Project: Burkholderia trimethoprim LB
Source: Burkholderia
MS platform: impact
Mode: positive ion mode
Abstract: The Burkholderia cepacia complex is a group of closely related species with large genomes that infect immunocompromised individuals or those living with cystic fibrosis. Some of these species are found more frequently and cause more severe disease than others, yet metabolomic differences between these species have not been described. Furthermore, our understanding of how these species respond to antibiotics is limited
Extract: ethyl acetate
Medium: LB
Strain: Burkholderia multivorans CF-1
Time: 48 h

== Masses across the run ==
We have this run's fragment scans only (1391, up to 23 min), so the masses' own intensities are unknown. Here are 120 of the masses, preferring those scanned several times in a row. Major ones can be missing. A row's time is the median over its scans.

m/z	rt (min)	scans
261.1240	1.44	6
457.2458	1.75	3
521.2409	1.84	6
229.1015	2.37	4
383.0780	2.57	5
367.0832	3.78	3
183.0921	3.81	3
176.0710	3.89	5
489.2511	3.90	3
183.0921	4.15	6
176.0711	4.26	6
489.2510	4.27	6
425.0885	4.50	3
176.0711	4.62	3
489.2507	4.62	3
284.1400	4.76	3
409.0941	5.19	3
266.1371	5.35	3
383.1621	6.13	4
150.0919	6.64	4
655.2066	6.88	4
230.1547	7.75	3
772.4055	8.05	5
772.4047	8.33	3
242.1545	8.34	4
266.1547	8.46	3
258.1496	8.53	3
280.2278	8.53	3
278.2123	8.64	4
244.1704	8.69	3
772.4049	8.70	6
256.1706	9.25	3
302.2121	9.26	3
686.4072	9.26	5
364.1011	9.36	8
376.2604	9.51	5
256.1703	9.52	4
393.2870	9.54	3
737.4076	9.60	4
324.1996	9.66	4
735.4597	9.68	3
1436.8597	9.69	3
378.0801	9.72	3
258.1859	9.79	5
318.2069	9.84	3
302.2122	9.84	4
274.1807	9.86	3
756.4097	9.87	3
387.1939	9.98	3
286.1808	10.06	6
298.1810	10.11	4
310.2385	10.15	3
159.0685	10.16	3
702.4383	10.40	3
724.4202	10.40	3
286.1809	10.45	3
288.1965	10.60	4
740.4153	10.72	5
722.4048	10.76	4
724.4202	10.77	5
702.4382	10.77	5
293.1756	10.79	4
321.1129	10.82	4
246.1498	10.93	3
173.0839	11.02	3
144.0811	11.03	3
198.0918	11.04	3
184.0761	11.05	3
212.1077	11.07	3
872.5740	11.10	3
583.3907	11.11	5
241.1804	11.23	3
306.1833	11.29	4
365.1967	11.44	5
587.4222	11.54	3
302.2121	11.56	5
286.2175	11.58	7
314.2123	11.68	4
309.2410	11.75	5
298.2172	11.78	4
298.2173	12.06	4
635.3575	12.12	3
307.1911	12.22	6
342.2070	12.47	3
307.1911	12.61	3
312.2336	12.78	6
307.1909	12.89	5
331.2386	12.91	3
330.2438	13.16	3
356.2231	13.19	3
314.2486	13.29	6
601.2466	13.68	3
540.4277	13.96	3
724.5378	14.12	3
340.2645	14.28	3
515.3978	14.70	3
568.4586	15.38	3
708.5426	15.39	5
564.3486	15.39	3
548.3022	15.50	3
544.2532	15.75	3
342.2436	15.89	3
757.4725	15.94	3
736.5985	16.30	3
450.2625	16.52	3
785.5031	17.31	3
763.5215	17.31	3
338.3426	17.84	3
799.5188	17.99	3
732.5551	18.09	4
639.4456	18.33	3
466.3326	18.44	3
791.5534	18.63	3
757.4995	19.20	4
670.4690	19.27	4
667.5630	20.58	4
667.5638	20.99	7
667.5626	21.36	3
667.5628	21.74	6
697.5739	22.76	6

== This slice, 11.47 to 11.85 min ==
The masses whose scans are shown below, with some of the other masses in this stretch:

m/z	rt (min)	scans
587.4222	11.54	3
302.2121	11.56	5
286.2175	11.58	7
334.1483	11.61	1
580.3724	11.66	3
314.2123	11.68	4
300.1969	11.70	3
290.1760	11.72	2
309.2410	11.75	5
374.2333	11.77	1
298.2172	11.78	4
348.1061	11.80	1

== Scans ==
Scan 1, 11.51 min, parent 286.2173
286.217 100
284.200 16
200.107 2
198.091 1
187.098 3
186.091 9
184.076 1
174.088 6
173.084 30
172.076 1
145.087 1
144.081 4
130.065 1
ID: Composition C19H28NO+; not identified further.
Peaks: 286.217 C19H28NO+ precursor; 200.107 C13H14NO+ (C6H14 lost); 186.091 C12H12NO+ (C7H16 lost); 173.084 C11H11NO+•; 144.081 C10H10N+ (C9H18O lost)

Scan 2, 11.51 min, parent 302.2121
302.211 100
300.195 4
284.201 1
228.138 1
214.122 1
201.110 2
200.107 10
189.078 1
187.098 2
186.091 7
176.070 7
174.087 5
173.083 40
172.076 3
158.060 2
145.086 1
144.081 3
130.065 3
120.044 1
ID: C19H27NO2, [M+H]+, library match (level 2). SMILES CCCCCCCCCc1c(C)c(O)c2ccccc2[n+]1[O-].
Peaks: 302.211 C19H28NO2+ precursor; 284.201 C19H26NO+ (H2O lost); 228.138 C15H18NO+ (C4H10O lost); 214.122 C14H16NO+ (C5H12O lost); 200.107 C13H14NO+ (C6H14O lost); 186.091 C12H12NO+ (C7H16O lost); 176.070 C10H10NO2+ from *c1c(C)c(O)c2ccccc2[n+]1[O-]; 173.083 C11H11NO+•; 172.076 C11H10NO+ (C8H18O lost); 158.060 C10H8NO+ (C9H20O lost); 144.081 C10H10N+ (C9H18O2 lost); 130.065 C9H8N+ (C10H20O2 lost); 120.044 C7H6NO+ (C12H22O lost)

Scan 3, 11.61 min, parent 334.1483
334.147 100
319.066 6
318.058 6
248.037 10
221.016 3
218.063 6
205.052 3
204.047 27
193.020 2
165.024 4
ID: Ion formula probably C18H24NO3S+. A better scan would help confirm this.
Peaks: 334.147 C18H24NO3S+ precursor; 248.037 C12H10NO3S+ (C6H14 lost); 218.063 C12H12NOS+ (C6H12O2 lost); 204.047 C11H10NOS+ (C7H14O2 lost); 165.024 C8H7NOS+•

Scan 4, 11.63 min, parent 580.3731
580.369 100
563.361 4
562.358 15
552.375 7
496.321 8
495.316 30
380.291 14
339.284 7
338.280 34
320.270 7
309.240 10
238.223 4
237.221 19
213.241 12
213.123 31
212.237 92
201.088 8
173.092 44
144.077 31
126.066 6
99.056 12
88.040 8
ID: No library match. No confident formula. Fragments with one fitting formula: 173.092 C7H13N2O3+, 144.077 C5H10N3O2+, 126.066 C5H8N3O+, 99.056 C4H7N2O+, 88.040 C3H6NO2+.

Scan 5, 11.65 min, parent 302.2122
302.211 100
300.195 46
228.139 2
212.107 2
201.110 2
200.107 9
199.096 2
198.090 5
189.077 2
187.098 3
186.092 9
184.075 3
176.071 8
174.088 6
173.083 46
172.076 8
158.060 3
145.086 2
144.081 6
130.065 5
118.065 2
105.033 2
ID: C19H27NO2, [M+H]+, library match (level 2). SMILES CCCCCCCCCc1c(C)c(O)c2ccccc2[n+]1[O-].
Peaks: 302.211 C19H28NO2+ precursor; 228.139 C15H18NO+ (C4H10O lost); 200.107 C13H14NO+ (C6H14O lost); 186.092 C12H12NO+ (C7H16O lost); 176.071 C10H10NO2+ from *c1c(C)c(O)c2ccccc2[n+]1[O-]; 173.083 C11H11NO+•; 172.076 C11H10NO+ (C8H18O lost); 158.060 C10H8NO+ (C9H20O lost); 144.081 C10H10N+ (C9H18O2 lost); 130.065 C9H8N+ (C10H20O2 lost); 118.065 C8H8N+ (C11H20O2 lost)

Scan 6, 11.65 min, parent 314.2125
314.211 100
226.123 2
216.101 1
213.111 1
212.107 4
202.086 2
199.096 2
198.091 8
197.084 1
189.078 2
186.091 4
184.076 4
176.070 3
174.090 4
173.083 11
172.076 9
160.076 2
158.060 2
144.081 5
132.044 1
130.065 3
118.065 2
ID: Formula only (level 4): C20H27NO2, [M+H]+.
Peaks: 314.211 C20H28NO2+ precursor; 226.123 C15H16NO+ (C5H12O lost); 216.101 C13H14NO2+ (C7H14 lost); 212.107 C14H14NO+ (C6H14O lost); 202.086 C12H12NO2+ (C8H16 lost); 198.091 C13H12NO+ (C7H16O lost); 197.084 C13H11NO+•; 189.078 C11H11NO2+•; 186.091 C12H12NO+ (C8H16O lost); 184.076 C12H10NO+ (C8H18O lost); 176.070 C10H10NO2+ (C10H18 lost); 173.083 C11H11NO+•; 172.076 C11H10NO+ (C9H18O lost); 160.076 C10H10NO+ (C10H18O lost); 158.060 C10H8NO+ (C10H20O lost); 144.081 C10H10N+ (C10H18O2 lost); 132.044 C8H6NO+ (C12H22O lost); 130.065 C9H8N+ (C11H20O2 lost); 118.065 C8H8N+ (C12H20O2 lost)

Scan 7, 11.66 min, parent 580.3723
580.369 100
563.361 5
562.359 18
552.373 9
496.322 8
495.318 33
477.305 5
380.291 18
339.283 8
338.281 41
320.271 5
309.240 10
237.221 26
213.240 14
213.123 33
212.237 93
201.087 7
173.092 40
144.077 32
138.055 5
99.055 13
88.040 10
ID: Ion C29H50N5O7+; neutral C29H49N5O7, RDBE 8; structure open.
Peaks: 580.369 C29H50N5O7+ precursor; 562.359 C29H48N5O6+ (H2O lost); 495.318 C25H43N4O6+ (C4H7NO lost); 380.291 C21H38N3O3+; 338.281 C19H36N3O2+; 320.271 C19H34N3O+; 237.221 C16H29O+; 213.123 C10H17N2O3+; 212.237 C14H30N+; 201.087 C8H13N2O4+; 173.092 C7H13N2O3+; 144.077 C5H10N3O2+; 138.055 C7H8NO2+; 99.055 C4H7N2O+; 88.040 C3H6NO2+

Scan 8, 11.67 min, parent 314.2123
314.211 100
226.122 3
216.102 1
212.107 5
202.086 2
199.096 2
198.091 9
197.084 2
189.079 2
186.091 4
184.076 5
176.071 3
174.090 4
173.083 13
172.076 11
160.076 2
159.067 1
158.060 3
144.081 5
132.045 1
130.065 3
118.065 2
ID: Formula C20H27NO2 ([M+H]+), rings plus double bonds: 8. No structure assigned.
Peaks: 314.211 C20H28NO2+ precursor; 226.122 C15H16NO+ (C5H12O lost); 216.102 C13H14NO2+ (C7H14 lost); 212.107 C14H14NO+ (C6H14O lost); 202.086 C12H12NO2+ (C8H16 lost); 198.091 C13H12NO+ (C7H16O lost); 197.084 C13H11NO+•; 189.079 C11H11NO2+•; 186.091 C12H12NO+ (C8H16O lost); 184.076 C12H10NO+ (C8H18O lost); 176.071 C10H10NO2+ (C10H18 lost); 173.083 C11H11NO+•; 172.076 C11H10NO+ (C9H18O lost); 160.076 C10H10NO+ (C10H18O lost); 158.060 C10H8NO+ (C10H20O lost); 144.081 C10H10N+ (C10H18O2 lost); 132.045 C8H6NO+ (C12H22O lost); 130.065 C9H8N+ (C11H20O2 lost); 118.065 C8H8N+ (C12H20O2 lost)

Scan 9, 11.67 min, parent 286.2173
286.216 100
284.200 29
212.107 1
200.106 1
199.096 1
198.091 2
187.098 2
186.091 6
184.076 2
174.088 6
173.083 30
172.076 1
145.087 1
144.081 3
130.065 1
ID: [M+H]+ of C19H27NO, probably HMNQ, CCCCCCCCCc1[nH]c2ccccc2c(=O)c1C. Class: Quinolines and derivatives.
Candidates for C19H27NO [M+H]+, with the chance of each: HMNQ, CCCCCCCCCc1[nH]c2ccccc2c(=O)c1C 0.78; 3-methyl-2-nonan-5-yl-1H-quinolin-4-one, CCCCC(CCCC)c1[nH]c2ccccc2c(=O)c1C 0.05; other 0.17
Peaks: 286.216 C19H28NO+ precursor; 200.106 C13H14NO+ from *CCCc1[nH]c2ccccc2c(=O)c1C; 186.091 C12H12NO+ from *CCc1[nH]c2ccccc2c(=O)c1C; 173.083 C11H11NO+•; 144.081 C10H10N+ (C9H18O lost)

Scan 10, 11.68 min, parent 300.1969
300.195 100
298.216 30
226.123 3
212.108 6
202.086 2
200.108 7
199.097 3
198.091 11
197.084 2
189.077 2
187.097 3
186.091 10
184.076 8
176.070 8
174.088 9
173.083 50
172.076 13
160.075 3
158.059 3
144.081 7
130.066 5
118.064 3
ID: Ion C19H26NO2+, likely [M+H]+ of C19H25NO2; structure open.
Candidates for C19H25NO2 [M+H]+, with the chance of each: 1-hydroxy-3-methyl-2-[(E)-non-2-enyl]quinolin-4-one, CCCCCCC=CCc1c(C)c(=O)c2ccccc2n1O 0.30; other 0.70
Peaks: 300.195 C19H26NO2+ precursor; 226.123 C15H16NO+ (C4H10O lost); 212.108 C14H14NO+ (C5H12O lost); 202.086 C12H12NO2+ (C7H14 lost); 200.108 C13H14NO+ (C6H12O lost); 198.091 C13H12NO+ (C6H14O lost); 186.091 C12H12NO+ (C7H14O lost); 184.076 C12H10NO+ (C7H16O lost); 176.070 C10H10NO2+ (C9H16 lost); 173.083 C11H11NO+•; 172.076 C11H10NO+ (C8H16O lost); 160.075 C10H10NO+ (C9H16O lost); 158.059 C10H8NO+ (C9H18O lost); 144.081 C10H10N+ (C9H16O2 lost); 130.066 C9H8N+ (C10H18O2 lost)

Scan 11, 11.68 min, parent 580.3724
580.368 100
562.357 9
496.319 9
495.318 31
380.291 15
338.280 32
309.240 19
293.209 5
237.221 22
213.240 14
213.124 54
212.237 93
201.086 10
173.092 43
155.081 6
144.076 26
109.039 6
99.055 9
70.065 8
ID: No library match. Formula candidates: C29H50N5O7+ 0.28. Fragments with one fitting formula: 173.092 C7H13N2O3+, 155.081 C7H11N2O2+, 144.076 C5H10N3O2+, 109.039 C5H5N2O+, 99.055 C4H7N2O+, 70.065 C4H8N+.

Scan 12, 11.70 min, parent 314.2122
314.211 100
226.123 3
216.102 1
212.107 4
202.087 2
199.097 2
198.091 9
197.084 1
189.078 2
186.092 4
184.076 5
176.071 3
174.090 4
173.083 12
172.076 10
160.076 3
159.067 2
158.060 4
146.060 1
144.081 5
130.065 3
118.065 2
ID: Level 4: C20H27NO2 | [M+H]+.
Peaks: 314.211 C20H28NO2+ precursor; 226.123 C15H16NO+ (C5H12O lost); 216.102 C13H14NO2+ (C7H14 lost); 212.107 C14H14NO+ (C6H14O lost); 202.087 C12H12NO2+ (C8H16 lost); 198.091 C13H12NO+ (C7H16O lost); 197.084 C13H11NO+•; 189.078 C11H11NO2+•; 186.092 C12H12NO+ (C8H16O lost); 184.076 C12H10NO+ (C8H18O lost); 176.071 C10H10NO2+ (C10H18 lost); 173.083 C11H11NO+•; 172.076 C11H10NO+ (C9H18O lost); 160.076 C10H10NO+ (C10H18O lost); 159.067 C10H9NO+•; 158.060 C10H8NO+ (C10H20O lost); 146.060 C9H8NO+ (C11H20O lost); 144.081 C10H10N+ (C10H18O2 lost); 130.065 C9H8N+ (C11H20O2 lost); 118.065 C8H8N+ (C12H20O2 lost)

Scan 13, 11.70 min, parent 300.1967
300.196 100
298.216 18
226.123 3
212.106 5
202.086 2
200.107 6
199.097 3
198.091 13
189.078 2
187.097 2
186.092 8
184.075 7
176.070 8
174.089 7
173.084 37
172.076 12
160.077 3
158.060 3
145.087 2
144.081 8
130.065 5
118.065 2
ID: Ion C19H26NO2+, likely [M+H]+ of C19H25NO2; structure open. Class: Quinolines and derivatives.
Candidates for C19H25NO2 [M+H]+, with the chance of each: 1-hydroxy-3-methyl-2-[(E)-non-2-enyl]quinolin-4-one, CCCCCCC=CCc1c(C)c(=O)c2ccccc2n1O 0.30; other 0.70
Peaks: 300.196 C19H26NO2+ precursor; 226.123 C15H16NO+ (C4H10O lost); 212.106 C14H14NO+ (C5H12O lost); 202.086 C12H12NO2+ (C7H14 lost); 200.107 C13H14NO+ (C6H12O lost); 198.091 C13H12NO+ (C6H14O lost); 186.092 C12H12NO+ (C7H14O lost); 184.075 C12H10NO+ (C7H16O lost); 176.070 C10H10NO2+ (C9H16 lost); 173.084 C11H11NO+•; 172.076 C11H10NO+ (C8H16O lost); 158.060 C10H8NO+ (C9H18O lost); 144.081 C10H10N+ (C9H16O2 lost); 130.065 C9H8N+ (C10H18O2 lost); 118.065 C8H8N+ (C11H18O2 lost)

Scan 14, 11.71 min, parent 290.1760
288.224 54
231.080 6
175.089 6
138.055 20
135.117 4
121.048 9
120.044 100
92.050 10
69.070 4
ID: Ion formula probably C17H24NO3+.
Peaks: 138.055 C7H8NO2+ (C10H16O lost); 120.044 C7H6NO+ (C10H18O2 lost); 92.050 C6H6N+ (C11H18O3 lost); 69.070 C5H9+

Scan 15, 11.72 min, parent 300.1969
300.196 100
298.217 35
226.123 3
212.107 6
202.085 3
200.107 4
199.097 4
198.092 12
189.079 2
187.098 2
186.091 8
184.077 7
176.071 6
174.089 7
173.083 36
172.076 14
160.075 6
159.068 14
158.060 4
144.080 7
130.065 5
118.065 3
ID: Ion C19H26NO2+, likely [M+H]+ of C19H25NO2; structure open. Class: Quinolines and derivatives.
Candidates for C19H25NO2 [M+H]+, with the chance of each: 1-hydroxy-3-methyl-2-[(E)-non-2-enyl]quinolin-4-one, CCCCCCC=CCc1c(C)c(=O)c2ccccc2n1O 0.30; other 0.70
Peaks: 300.196 C19H26NO2+ precursor; 226.123 C15H16NO+ (C4H10O lost); 212.107 C14H14NO+ (C5H12O lost); 200.107 C13H14NO+ (C6H12O lost); 198.092 C13H12NO+ (C6H14O lost); 186.091 C12H12NO+ (C7H14O lost); 184.077 C12H10NO+ (C7H16O lost); 176.071 C10H10NO2+ (C9H16 lost); 173.083 C11H11NO+•; 172.076 C11H10NO+ (C8H16O lost); 160.075 C10H10NO+ (C9H16O lost); 159.068 C10H9NO+•; 158.060 C10H8NO+ (C9H18O lost); 144.080 C10H10N+ (C9H16O2 lost); 130.065 C9H8N+ (C10H18O2 lost); 118.065 C8H8N+ (C11H18O2 lost)

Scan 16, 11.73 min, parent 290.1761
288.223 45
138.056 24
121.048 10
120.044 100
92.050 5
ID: Ion formula probably C17H24NO3+.
Peaks: 138.056 C7H8NO2+ (C10H16O lost); 120.044 C7H6NO+ (C10H18O2 lost); 92.050 C6H6N+ (C11H18O3 lost)

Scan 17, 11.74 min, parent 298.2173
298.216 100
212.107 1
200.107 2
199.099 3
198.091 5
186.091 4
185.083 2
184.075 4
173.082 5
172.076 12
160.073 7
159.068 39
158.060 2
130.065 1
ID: [M+H]+ of C20H27NO; a weak lead is CCCCCCCCC=CCc1cc(=O)c2ccccc2[nH]1 or something close to it. Class: Quinolines and derivatives.
Candidates for C20H27NO [M+H]+, with the chance of each: CCCCCCCCC=CCc1cc(=O)c2ccccc2[nH]1 0.26; 2-[(E)-dec-1-enyl]-1-methylquinolin-4-one, CCCCCCCCC=Cc1cc(=O)c2ccccc2n1C 0.06; 2-octyl-1-prop-1-enylquinolin-4-one, CC=Cn1c(CCCCCCCC)cc(=O)c2ccccc21 0.04; other 0.64
Peaks: 298.216 C20H28NO+ precursor; 200.107 C13H14NO+ (C7H14 lost); 198.091 C13H12NO+ (C7H16 lost); 186.091 C12H12NO+ (C8H16 lost); 184.075 C12H10NO+ (C8H18 lost); 172.076 C11H10NO+ (C9H18 lost); 159.068 C10H9NO+•; 158.060 C10H8NO+ (C10H20 lost)

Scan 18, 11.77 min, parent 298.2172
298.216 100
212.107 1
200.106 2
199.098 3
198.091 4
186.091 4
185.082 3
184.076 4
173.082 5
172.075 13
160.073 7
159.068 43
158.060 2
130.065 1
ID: [M+H]+ of C20H27NO; a weak lead is CCCCCCCCC=CCc1cc(=O)c2ccccc2[nH]1 or something close to it.
Candidates for C20H27NO [M+H]+, with the chance of each: CCCCCCCCC=CCc1cc(=O)c2ccccc2[nH]1 0.26; 2-[(E)-dec-1-enyl]-1-methylquinolin-4-one, CCCCCCCCC=Cc1cc(=O)c2ccccc2n1C 0.06; 2-octyl-1-prop-1-enylquinolin-4-one, CC=Cn1c(CCCCCCCC)cc(=O)c2ccccc21 0.04; other 0.64
Peaks: 298.216 C20H28NO+ precursor; 198.091 C13H12NO+ (C7H16 lost); 186.091 C12H12NO+ (C8H16 lost); 184.076 C12H10NO+ (C8H18 lost); 172.075 C11H10NO+ (C9H18 lost); 159.068 C10H9NO+•; 158.060 C10H8NO+ (C10H20 lost)

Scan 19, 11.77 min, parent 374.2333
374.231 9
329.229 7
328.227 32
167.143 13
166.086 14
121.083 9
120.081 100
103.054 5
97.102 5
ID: Ion C22H32NO4+, likely [M+H]+ of C22H31NO4; structure open. Class: Carboxylic acids and derivatives.
Peaks: 374.231 C22H32NO4+ precursor; 328.227 C21H30NO2+ (CH2O2 lost); 167.143 C11H19O+; 166.086 C9H12NO2+; 120.081 C8H10N+; 103.054 C8H7+; 97.102 C7H13+

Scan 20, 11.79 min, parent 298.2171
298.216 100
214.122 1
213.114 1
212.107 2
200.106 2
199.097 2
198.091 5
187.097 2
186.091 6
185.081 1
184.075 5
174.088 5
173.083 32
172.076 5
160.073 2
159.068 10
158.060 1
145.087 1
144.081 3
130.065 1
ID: Ion C20H28NO+, likely [M+H]+ of C20H27NO; structure open. Class: Quinolines and derivatives.
Candidates for C20H27NO [M+H]+, with the chance of each: 2-dec-2-enyl-3-methyl-1H-quinolin-4-one, CCCCCCCC=CCc1[nH]c2ccccc2c(=O)c1C (in silico) 0.08; 3-ethyl-2-non-2-enyl-1H-quinolin-4-one, CCCCCCC=CCc1[nH]c2ccccc2c(=O)c1CC 0.07; 1,3-dimethyl-2-[(E)-non-2-enyl]quinolin-4-one, CCCCCCC=CCc1c(C)c(=O)c2ccccc2n1C 0.04; other 0.81
Peaks: 298.216 C20H28NO+ precursor; 212.107 C14H14NO+ (C6H14 lost); 200.106 C13H14NO+ (C7H14 lost); 198.091 C13H12NO+ (C7H16 lost); 186.091 C12H12NO+ (C8H16 lost); 184.075 C12H10NO+ (C8H18 lost); 173.083 C11H11NO+•; 172.076 C11H10NO+ (C9H18 lost); 159.068 C10H9NO+•; 144.081 C10H10N+ (C10H18O lost)

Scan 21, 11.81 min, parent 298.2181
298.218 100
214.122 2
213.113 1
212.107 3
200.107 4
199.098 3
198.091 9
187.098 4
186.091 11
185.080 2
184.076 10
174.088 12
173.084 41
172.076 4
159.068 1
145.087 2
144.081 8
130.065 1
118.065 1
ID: Ion C20H28NO+, likely [M+H]+ of C20H27NO; structure open.
Candidates for C20H27NO [M+H]+, with the chance of each: 2-dec-2-enyl-3-methyl-1H-quinolin-4-one, CCCCCCCC=CCc1[nH]c2ccccc2c(=O)c1C (in silico) 0.08; 3-ethyl-2-non-2-enyl-1H-quinolin-4-one, CCCCCCC=CCc1[nH]c2ccccc2c(=O)c1CC 0.07; 1,3-dimethyl-2-[(E)-non-2-enyl]quinolin-4-one, CCCCCCC=CCc1c(C)c(=O)c2ccccc2n1C 0.04; other 0.81
Peaks: 298.218 C20H28NO+ precursor; 212.107 C14H14NO+ (C6H14 lost); 200.107 C13H14NO+ (C7H14 lost); 198.091 C13H12NO+ (C7H16 lost); 186.091 C12H12NO+ (C8H16 lost); 184.076 C12H10NO+ (C8H18 lost); 173.084 C11H11NO+•; 172.076 C11H10NO+ (C9H18 lost); 144.081 C10H10N+ (C10H18O lost)

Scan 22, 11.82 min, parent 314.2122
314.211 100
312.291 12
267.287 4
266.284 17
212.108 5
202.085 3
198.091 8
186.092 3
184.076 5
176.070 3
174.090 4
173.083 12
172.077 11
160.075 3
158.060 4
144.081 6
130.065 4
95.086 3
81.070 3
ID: Ion C20H28NO2+, likely [M+H]+ of C20H27NO2; structure open. Class: Quinolines and derivatives.
Candidates for C20H27NO2 [M+H]+, with the chance of each: 1-methoxy-3-methyl-2-[(E)-non-2-enyl]quinolin-4-one, CCCCCCC=CCc1c(C)c(=O)c2ccccc2n1OC 0.11; CCCCCCCC=CCc1c(C)c(O)c2ccccc2[n+]1[O-] (in silico) 0.06; CCCCCCCCCC=Cc1cc(=O)c2ccccc2n1O (in silico) 0.03; other 0.80
Peaks: 314.211 C20H28NO2+ precursor; 212.108 C14H14NO+ (C6H14O lost); 198.091 C13H12NO+ (C7H16O lost); 186.092 C12H12NO+ (C8H16O lost); 184.076 C12H10NO+ (C8H18O lost); 176.070 C10H10NO2+ (C10H18 lost); 173.083 C11H11NO+•; 158.060 C10H8NO+ (C10H20O lost); 144.081 C10H10N+ (C10H18O2 lost); 130.065 C9H8N+ (C11H20O2 lost); 95.086 C7H11+; 81.070 C6H9+

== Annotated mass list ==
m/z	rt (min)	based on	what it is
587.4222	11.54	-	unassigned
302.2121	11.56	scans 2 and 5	putatively CCCCCCCCCc1c(C)c(O)c2ccccc2[n+]1[O-], C19H27NO2 [M+H]+
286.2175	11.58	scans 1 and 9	likely HMNQ, C19H27NO [M+H]+
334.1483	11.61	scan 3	tentatively C18H24NO3S+
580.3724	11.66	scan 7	C29H50N5O7+
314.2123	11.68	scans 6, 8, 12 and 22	probably C20H27NO2 [M+H]+
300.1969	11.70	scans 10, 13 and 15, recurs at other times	probably C19H25NO2 [M+H]+ (perhaps background, or a peak's tail)
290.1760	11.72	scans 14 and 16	tentatively C17H24NO3+
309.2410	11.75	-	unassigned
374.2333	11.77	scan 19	probably C22H31NO4 [M+H]+
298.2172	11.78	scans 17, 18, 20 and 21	tentatively CCCCCCCCC=CCc1cc(=O)c2ccccc2[nH]1 or an isomer, C20H27NO [M+H]+
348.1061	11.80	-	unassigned